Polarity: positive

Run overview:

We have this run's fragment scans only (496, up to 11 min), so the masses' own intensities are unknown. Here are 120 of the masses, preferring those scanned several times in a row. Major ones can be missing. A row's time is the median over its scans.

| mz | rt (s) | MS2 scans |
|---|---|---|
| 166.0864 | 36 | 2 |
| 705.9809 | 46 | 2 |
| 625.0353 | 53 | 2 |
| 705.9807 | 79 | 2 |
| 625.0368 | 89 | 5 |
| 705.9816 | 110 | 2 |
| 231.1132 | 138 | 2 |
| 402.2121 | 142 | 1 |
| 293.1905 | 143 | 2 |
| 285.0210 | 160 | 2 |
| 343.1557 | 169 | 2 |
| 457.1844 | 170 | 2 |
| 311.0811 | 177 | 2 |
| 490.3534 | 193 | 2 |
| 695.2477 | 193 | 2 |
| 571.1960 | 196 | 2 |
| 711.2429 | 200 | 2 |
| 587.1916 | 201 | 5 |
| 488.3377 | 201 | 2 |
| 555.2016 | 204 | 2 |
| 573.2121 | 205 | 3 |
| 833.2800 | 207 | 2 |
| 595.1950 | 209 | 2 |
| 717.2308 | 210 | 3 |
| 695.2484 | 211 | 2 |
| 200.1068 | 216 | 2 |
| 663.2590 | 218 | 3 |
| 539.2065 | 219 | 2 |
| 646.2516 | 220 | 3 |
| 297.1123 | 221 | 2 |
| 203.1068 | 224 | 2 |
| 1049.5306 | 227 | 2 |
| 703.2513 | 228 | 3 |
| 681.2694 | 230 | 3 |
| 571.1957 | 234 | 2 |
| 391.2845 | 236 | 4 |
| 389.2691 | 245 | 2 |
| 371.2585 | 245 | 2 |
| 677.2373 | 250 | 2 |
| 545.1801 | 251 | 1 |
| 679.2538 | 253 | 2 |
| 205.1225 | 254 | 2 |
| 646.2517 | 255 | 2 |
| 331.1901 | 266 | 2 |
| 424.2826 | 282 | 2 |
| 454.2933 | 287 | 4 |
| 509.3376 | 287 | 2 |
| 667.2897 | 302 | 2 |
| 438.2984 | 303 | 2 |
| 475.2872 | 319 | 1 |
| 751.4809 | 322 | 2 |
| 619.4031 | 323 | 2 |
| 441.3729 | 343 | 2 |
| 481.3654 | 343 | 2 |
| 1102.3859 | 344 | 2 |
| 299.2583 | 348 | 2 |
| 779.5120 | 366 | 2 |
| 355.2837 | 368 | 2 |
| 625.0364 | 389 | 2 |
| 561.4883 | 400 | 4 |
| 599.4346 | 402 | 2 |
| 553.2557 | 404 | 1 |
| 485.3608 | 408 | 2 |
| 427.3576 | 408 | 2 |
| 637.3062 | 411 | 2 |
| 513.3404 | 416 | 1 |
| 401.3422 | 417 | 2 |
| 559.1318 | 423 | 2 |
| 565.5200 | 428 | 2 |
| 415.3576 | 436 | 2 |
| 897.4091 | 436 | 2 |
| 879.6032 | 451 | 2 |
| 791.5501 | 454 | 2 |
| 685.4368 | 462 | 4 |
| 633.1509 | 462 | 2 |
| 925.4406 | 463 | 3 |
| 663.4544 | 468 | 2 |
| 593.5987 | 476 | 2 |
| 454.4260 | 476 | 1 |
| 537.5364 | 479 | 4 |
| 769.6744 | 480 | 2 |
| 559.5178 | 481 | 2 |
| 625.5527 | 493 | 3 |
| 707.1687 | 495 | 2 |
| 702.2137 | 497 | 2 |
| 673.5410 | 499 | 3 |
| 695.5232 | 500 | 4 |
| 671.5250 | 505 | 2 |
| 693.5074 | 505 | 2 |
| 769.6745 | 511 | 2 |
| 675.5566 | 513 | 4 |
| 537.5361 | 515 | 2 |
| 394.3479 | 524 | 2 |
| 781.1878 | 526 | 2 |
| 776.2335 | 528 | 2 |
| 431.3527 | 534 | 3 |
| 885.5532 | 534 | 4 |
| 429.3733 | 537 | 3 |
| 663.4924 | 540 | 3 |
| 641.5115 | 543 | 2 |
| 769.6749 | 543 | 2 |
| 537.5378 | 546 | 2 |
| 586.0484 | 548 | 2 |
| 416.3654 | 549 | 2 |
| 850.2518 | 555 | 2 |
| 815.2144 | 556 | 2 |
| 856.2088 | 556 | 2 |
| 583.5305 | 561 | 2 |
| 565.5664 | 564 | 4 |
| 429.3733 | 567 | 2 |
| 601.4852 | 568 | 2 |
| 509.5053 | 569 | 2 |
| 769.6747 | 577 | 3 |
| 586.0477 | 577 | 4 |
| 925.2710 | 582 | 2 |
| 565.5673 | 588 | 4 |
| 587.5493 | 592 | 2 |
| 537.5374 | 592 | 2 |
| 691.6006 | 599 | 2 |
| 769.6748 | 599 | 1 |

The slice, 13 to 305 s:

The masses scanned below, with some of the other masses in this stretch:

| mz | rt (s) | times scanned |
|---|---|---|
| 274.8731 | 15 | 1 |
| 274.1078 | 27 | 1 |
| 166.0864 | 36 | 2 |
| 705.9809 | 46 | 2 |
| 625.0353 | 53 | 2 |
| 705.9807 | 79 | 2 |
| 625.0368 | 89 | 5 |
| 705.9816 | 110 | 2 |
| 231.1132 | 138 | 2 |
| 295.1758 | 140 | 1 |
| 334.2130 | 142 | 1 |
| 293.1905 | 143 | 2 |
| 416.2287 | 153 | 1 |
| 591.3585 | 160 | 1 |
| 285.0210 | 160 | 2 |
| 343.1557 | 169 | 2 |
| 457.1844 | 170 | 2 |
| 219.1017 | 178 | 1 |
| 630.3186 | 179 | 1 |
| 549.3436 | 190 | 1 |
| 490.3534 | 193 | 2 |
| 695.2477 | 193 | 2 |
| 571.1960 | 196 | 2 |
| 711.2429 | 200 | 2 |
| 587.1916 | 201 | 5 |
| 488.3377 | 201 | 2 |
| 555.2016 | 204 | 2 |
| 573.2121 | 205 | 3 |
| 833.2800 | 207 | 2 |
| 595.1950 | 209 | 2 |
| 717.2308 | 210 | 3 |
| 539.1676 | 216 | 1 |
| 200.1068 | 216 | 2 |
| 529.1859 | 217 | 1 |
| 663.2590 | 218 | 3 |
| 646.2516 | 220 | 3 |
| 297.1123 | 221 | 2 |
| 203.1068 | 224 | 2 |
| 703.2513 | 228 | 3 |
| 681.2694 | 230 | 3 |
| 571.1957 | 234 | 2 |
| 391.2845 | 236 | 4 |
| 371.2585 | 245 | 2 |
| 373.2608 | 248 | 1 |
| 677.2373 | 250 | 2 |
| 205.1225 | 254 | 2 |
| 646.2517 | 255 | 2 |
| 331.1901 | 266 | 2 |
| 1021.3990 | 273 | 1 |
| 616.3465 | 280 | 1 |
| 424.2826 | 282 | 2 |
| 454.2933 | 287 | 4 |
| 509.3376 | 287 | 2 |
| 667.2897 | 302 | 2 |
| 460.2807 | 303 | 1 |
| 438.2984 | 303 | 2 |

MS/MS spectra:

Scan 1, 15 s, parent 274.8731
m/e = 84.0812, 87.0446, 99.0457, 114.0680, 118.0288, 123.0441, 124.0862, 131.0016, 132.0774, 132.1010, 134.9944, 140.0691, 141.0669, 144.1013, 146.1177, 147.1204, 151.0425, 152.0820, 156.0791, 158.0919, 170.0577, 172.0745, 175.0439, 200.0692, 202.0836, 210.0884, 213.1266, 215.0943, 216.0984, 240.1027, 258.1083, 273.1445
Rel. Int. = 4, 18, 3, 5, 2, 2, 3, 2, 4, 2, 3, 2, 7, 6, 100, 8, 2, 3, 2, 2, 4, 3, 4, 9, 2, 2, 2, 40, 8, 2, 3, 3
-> No confident match or formula.

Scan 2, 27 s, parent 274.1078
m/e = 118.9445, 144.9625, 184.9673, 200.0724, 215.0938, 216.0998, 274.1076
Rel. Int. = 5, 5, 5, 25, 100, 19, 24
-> Likely formula C15H15NO4 ([M+H]+, ion C15H16NO4+). A better scan would help confirm this.
Assigned peaks:
  215.0938: C13H13NO2+•
  274.1076: C15H16NO4+ precursor

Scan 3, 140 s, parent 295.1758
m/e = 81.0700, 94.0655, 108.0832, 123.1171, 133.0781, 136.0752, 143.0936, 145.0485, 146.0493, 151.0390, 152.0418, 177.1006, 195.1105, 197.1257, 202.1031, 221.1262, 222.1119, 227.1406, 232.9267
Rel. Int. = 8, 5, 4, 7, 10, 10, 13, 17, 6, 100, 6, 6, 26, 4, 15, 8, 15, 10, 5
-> By mass alone: 81.0700 C6H9+.

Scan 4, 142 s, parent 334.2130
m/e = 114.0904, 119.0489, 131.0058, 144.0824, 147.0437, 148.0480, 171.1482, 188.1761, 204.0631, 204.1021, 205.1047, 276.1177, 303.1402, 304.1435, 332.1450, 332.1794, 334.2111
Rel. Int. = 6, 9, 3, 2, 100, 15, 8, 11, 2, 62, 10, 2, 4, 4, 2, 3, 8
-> Tentative formulas, best first: C18H28N3O3+ 0.52. Top candidate: [M+H]+ of C18H27N3O3. Assuming C18H28N3O3+: peaks explained: 204.1021 C12H14NO2+, 188.1761 C9H22N3O+, 147.0437 C9H7O2+, 119.0489 C8H7O+.

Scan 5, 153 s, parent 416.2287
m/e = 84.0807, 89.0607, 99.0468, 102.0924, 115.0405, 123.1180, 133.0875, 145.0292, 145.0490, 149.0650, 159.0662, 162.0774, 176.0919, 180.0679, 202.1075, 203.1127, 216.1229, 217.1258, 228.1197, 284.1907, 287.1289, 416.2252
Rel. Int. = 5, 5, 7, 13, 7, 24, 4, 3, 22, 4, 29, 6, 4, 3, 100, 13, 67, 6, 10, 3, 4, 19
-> Likely formula C20H33NO8 ([M+H]+, ion C20H34NO8+). A better scan would help confirm this.
Assigned peaks:
  84.0807: C5H10N+
  89.0607: C4H9O2+
  102.0924: C5H12NO+
  145.0490: C6H9O4+
  159.0662: C7H11O4+
  202.1075: C9H16NO4+
  216.1229: C10H18NO4+
  416.2252: C20H34NO8+ precursor
Candidates for C20H33NO8 [M+H]+, with the chance of each:
  COC(=O)CCC(=O)OCCN1C(C)(C)CC(OC(=O)CCC(=O)O)CC1(C)C (in silico) (0.16)
  other (0.84)

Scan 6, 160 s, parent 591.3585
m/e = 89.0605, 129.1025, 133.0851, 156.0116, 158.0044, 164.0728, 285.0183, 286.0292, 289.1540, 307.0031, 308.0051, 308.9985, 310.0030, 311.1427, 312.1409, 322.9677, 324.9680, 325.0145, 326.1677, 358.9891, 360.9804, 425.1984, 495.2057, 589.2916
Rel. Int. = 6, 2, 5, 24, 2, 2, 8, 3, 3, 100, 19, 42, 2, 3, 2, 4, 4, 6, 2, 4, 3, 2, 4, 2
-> Ion formula C26H55O14+; adduct and structure open. A better scan would help confirm this.

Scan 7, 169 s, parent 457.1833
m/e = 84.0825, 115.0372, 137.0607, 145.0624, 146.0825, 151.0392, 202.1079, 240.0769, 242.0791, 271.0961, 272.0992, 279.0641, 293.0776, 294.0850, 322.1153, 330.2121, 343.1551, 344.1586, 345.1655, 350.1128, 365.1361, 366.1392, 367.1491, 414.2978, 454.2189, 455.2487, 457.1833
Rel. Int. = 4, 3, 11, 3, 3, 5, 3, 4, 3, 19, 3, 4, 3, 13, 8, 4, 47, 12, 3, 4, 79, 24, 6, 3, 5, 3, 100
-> Likely formula C23H30O8 ([M+Na]+, ion C23H30NaO8+).
Assigned peaks:
  137.0607: C8H9O2+
  151.0392: C8H7O3+
  271.0961: C16H15O4+
  343.1551: C20H23O5+
  365.1361: C20H22NaO5+ (loss of C3H8O3)
  457.1833: C23H30NaO8+ precursor

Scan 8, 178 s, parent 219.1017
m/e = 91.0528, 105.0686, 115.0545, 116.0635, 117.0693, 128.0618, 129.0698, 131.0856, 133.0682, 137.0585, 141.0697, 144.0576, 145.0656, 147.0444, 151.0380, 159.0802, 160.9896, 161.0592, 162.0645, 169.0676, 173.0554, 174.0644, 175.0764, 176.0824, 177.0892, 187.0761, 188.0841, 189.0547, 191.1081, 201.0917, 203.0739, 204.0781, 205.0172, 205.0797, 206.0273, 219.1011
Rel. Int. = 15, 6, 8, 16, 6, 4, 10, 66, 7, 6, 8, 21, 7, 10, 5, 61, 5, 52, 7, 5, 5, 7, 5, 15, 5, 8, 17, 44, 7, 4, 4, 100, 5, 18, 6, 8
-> Ion formula C13H15O3+; adduct and structure open.
Assigned peaks:
  115.0545: C9H7+
  129.0698: C10H9+ (loss of C3H6O3)
  131.0856: C10H11+ (loss of C3H4O3)
  141.0697: C11H9+ (loss of C2H6O3)
  144.0576: C10H8O+•
  145.0656: C10H9O+ (loss of C3H6O2)
  147.0444: C9H7O2+ (loss of C4H8O)
  159.0802: C11H11O+ (loss of C2H4O2)
  161.0592: C10H9O2+ (loss of C3H6O)
  175.0764: C11H11O2+ (loss of C2H4O)
  176.0824: C11H12O2+•
  187.0761: C12H11O2+ (loss of CH4O)
  188.0841: C12H12O2+•
  189.0547: C11H9O3+ (loss of C2H6)
  204.0781: C12H12O3+•
  219.1011: C13H15O3+ precursor

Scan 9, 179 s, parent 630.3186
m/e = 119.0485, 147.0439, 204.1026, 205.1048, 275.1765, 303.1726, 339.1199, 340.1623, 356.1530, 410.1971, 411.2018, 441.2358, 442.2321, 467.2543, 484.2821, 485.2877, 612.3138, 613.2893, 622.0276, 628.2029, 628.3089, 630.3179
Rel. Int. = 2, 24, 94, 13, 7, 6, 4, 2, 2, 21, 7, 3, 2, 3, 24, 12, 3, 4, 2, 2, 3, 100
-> Likely formula C36H43N3O7 ([M+H]+, ion C36H44N3O7+).
Assigned peaks:
  147.0439: C9H7O2+
  204.1026: C12H14NO2+
  275.1765: C16H23N2O2+
  339.1199: C15H19N2O7+
  410.1971: C24H28NO5+
  485.2877: C27H39N3O5+•
  613.2893: C36H41N2O7+ (loss of NH3)
  630.3179: C36H44N3O7+ precursor

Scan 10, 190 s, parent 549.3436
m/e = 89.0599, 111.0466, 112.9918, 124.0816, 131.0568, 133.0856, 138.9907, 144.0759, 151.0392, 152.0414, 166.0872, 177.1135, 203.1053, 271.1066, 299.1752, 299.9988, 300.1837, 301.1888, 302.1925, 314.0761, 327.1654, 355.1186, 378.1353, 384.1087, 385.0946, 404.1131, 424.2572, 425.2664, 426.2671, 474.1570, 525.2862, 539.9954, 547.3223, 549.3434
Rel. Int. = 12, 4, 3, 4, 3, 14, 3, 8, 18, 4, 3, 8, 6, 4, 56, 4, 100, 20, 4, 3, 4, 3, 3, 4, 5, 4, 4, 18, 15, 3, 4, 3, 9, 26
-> Likely formula C32H44N4O4 ([M+H]+, ion C32H45N4O4+). Class: Tetrapyrroles and derivatives. A better scan would help confirm this.
Assigned peaks:
  144.0759: C5H10N3O2+
  151.0392: C8H7O3+
  299.1752: C18H23N2O2+
  300.1837: C18H24N2O2+•
  425.2664: C25H35N3O3+•
  426.2671: C29H34N2O+•
  549.3434: C32H45N4O4+ precursor

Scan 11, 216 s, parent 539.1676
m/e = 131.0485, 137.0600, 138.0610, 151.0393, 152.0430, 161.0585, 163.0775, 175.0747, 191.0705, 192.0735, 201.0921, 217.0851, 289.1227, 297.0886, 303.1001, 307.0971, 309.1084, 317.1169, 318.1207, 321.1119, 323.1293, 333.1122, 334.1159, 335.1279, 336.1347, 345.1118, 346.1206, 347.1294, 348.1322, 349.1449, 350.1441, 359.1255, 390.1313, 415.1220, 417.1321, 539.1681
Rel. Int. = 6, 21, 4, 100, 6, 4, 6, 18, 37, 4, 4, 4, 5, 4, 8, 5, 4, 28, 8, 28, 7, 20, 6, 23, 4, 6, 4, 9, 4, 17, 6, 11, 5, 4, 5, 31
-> By mass alone: 137.0600 C8H9O2+.

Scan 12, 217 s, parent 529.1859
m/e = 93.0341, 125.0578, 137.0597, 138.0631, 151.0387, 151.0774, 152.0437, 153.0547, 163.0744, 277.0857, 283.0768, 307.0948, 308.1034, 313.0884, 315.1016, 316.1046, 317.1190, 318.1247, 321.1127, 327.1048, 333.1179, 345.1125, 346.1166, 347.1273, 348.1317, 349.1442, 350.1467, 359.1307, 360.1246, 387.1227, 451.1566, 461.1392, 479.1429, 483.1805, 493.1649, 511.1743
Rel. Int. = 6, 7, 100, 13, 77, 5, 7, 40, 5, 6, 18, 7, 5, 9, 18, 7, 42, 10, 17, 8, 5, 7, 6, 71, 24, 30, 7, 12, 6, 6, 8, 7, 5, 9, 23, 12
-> Tentative composition C31H29O8+.
Assigned peaks:
  93.0341: C6H5O+
  137.0597: C8H9O2+
  151.0387: C8H7O3+
  153.0547: C8H9O3+
  277.0857: C18H13O3+
  315.1016: C21H15O3+
  321.1127: C20H17O4+
  345.1125: C22H17O4+
  347.1273: C22H19O4+
  349.1442: C22H21O4+
  387.1227: C24H19O5+
  461.1392: C30H21O5+
  483.1805: C30H27O6+ (loss of CH2O2)
  493.1649: C31H25O6+ (loss of 2 H2O)
  511.1743: C31H27O7+ (loss of H2O)

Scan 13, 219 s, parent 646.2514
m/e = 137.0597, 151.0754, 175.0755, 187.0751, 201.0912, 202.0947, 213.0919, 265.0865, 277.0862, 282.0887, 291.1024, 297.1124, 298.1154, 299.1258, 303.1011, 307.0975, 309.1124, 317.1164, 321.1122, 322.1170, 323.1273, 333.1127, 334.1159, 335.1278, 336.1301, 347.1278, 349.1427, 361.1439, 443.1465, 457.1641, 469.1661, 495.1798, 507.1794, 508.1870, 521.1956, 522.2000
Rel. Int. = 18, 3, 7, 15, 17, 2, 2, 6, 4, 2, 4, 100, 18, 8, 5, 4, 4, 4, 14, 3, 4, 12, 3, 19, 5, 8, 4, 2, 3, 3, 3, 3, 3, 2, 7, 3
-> Not annotated.

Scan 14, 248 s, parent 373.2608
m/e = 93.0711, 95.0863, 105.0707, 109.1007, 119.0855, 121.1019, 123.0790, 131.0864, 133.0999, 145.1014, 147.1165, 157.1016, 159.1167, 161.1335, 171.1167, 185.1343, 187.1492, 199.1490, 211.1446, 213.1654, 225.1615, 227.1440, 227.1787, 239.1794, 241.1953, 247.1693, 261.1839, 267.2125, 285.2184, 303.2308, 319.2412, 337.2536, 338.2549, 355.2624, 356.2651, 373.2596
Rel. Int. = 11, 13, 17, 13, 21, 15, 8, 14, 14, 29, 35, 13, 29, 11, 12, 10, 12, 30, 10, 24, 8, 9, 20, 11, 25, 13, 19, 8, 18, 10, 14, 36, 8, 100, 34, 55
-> By mass alone: 171.1167 C13H15+, 159.1167 C12H15+, 157.1016 C12H13+, 147.1165 C11H15+, 145.1014 C11H13+, 119.0855 C9H11+, 109.1007 C8H13+.

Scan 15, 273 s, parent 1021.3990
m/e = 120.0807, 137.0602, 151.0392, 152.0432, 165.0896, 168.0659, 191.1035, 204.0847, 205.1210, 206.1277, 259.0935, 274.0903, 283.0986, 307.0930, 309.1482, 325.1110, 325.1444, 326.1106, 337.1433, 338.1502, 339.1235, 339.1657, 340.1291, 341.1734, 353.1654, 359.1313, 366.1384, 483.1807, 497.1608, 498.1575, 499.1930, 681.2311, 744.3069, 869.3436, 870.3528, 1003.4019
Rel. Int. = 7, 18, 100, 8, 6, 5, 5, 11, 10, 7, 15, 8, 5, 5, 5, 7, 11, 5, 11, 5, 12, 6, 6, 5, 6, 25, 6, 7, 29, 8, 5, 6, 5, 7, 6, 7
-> By mass alone: 168.0659 C8H10NO3+, 137.0602 C8H9O2+, 120.0807 C8H10N+.

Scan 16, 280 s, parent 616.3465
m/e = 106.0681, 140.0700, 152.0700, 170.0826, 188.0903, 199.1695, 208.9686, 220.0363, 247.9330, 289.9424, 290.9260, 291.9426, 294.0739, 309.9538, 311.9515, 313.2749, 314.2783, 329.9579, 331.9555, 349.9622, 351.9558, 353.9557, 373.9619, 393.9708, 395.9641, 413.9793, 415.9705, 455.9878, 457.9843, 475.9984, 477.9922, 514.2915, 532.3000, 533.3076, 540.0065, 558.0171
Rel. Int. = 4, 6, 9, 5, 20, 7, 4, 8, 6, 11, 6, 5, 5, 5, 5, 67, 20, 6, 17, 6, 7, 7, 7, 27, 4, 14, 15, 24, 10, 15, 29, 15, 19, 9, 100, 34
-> Likely formula C27H54NO12P ([M+H]+, ion C27H55NO12P+). Some main peaks are unassigned, so the spectrum may be mixed.

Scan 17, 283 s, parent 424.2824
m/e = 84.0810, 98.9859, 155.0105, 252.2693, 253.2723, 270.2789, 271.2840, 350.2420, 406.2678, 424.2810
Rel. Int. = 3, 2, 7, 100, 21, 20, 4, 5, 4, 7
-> Likely formula C20H42NO6P ([M+H]+, ion C20H43NO6P+). Class: Glycerophospholipids.
Assigned peaks:
  155.0105: C3H8O5P+
  252.2693: C17H34N+
  270.2789: C17H36NO+
  424.2810: C20H43NO6P+ precursor

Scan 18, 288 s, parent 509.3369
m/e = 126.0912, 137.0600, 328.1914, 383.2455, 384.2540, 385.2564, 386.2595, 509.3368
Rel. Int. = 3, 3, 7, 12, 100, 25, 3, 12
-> Tentative formulas, best first: C31H45N2O4+ 0.14.

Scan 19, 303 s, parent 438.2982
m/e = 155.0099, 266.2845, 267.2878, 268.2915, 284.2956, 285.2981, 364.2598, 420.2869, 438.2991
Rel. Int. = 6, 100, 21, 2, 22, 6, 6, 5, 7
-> [M+H]+ of LPE O-16:1, C21H44NO6P; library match, given at the level the spectrum supports. Class: ether lysophosphatidylethanolamine.
Assigned peaks:
  155.0099: C3H8O5P+
  266.2845: C18H36N+
  284.2956: C18H38NO+
  420.2869: C21H43NO5P+ (loss of H2O)
  438.2991: C21H45NO6P+ precursor

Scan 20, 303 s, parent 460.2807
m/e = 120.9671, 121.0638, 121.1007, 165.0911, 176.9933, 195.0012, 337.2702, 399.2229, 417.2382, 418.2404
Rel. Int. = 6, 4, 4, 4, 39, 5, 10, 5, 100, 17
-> Elutes with scan 19, and together they fit one molecule, C21H44NO6P, as [M+H]+ there and [M+Na]+ here. A weak lead: LPE O-16:1, C21H44NO6P, [M+Na]+.
Assigned peaks:
  165.0911: C10H13O2+
  176.9933: C3H7NaO5P+
  417.2382: C19H39NaO6P+ (loss of C2H5N)

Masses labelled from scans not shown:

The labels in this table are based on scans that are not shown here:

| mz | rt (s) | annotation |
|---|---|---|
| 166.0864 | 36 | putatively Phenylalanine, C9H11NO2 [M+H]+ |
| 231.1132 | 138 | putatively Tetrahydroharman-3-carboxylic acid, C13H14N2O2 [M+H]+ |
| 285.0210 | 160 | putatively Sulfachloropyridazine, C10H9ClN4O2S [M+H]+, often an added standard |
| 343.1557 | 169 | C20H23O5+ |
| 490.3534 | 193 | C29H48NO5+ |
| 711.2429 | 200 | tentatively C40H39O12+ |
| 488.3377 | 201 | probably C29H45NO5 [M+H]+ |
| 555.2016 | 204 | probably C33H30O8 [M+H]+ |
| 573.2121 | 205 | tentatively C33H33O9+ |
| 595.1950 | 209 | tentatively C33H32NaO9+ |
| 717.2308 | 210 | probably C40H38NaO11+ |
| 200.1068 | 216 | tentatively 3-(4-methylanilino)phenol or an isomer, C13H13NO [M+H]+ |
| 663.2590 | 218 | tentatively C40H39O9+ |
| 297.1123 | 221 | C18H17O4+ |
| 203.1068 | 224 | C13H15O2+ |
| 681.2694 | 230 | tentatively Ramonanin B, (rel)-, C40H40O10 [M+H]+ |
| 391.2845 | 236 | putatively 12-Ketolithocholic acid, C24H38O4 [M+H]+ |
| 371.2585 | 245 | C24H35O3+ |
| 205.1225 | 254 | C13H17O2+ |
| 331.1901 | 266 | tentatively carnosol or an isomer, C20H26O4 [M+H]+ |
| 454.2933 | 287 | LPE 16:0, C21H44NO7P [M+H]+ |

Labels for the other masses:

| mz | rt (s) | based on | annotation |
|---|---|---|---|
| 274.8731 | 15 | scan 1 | unlabelled |
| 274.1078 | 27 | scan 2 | probably C15H15NO4 [M+H]+ |
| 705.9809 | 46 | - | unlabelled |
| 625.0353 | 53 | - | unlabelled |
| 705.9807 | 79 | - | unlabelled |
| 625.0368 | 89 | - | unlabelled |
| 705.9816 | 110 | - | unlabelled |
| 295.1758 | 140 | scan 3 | unlabelled |
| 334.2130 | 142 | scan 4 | unlabelled |
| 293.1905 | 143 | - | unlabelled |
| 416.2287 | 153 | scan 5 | probably C20H33NO8 [M+H]+ |
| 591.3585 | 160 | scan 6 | probably C26H55O14+ |
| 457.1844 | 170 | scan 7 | probably C23H30O8 [M+Na]+ |
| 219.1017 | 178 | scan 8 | C13H15O3+ |
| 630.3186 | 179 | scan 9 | probably C36H43N3O7 [M+H]+ |
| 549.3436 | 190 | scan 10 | probably C32H44N4O4 [M+H]+ |
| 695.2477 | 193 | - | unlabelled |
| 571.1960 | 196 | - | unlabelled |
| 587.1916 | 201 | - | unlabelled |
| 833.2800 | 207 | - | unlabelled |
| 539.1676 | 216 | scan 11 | unlabelled |
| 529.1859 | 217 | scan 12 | tentatively C31H29O8+ |
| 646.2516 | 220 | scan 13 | unlabelled |
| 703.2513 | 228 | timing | probably [M+Na]+ of the molecule that gives 681.2694 (tentatively Ramonanin B, (rel)-) |
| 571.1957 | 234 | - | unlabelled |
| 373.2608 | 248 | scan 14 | unlabelled |
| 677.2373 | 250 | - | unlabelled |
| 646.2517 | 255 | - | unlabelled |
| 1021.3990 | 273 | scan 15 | unlabelled |
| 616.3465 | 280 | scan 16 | probably C27H54NO12P [M+H]+ (the spectrum may be mixed) |
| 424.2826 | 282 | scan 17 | probably C20H42NO6P [M+H]+ |
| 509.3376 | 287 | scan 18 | unlabelled |
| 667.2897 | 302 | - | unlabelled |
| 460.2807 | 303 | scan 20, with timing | probably [M+Na]+ of the molecule that gives 438.2984 (putatively LPE O-16:1) |
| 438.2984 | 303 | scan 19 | putatively LPE O-16:1, C21H44NO6P [M+H]+ |

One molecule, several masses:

- At 230 s, 2 masses probably come from one molecule, tentatively Ramonanin B, (rel)- (C40H40O10): 681.2694 [M+H]+ and 703.2513 [M+Na]+.
- At 303 s, 2 masses probably come from one molecule, putatively LPE O-16:1 (C21H44NO6P): 438.2984 [M+H]+ and 460.2807 [M+Na]+.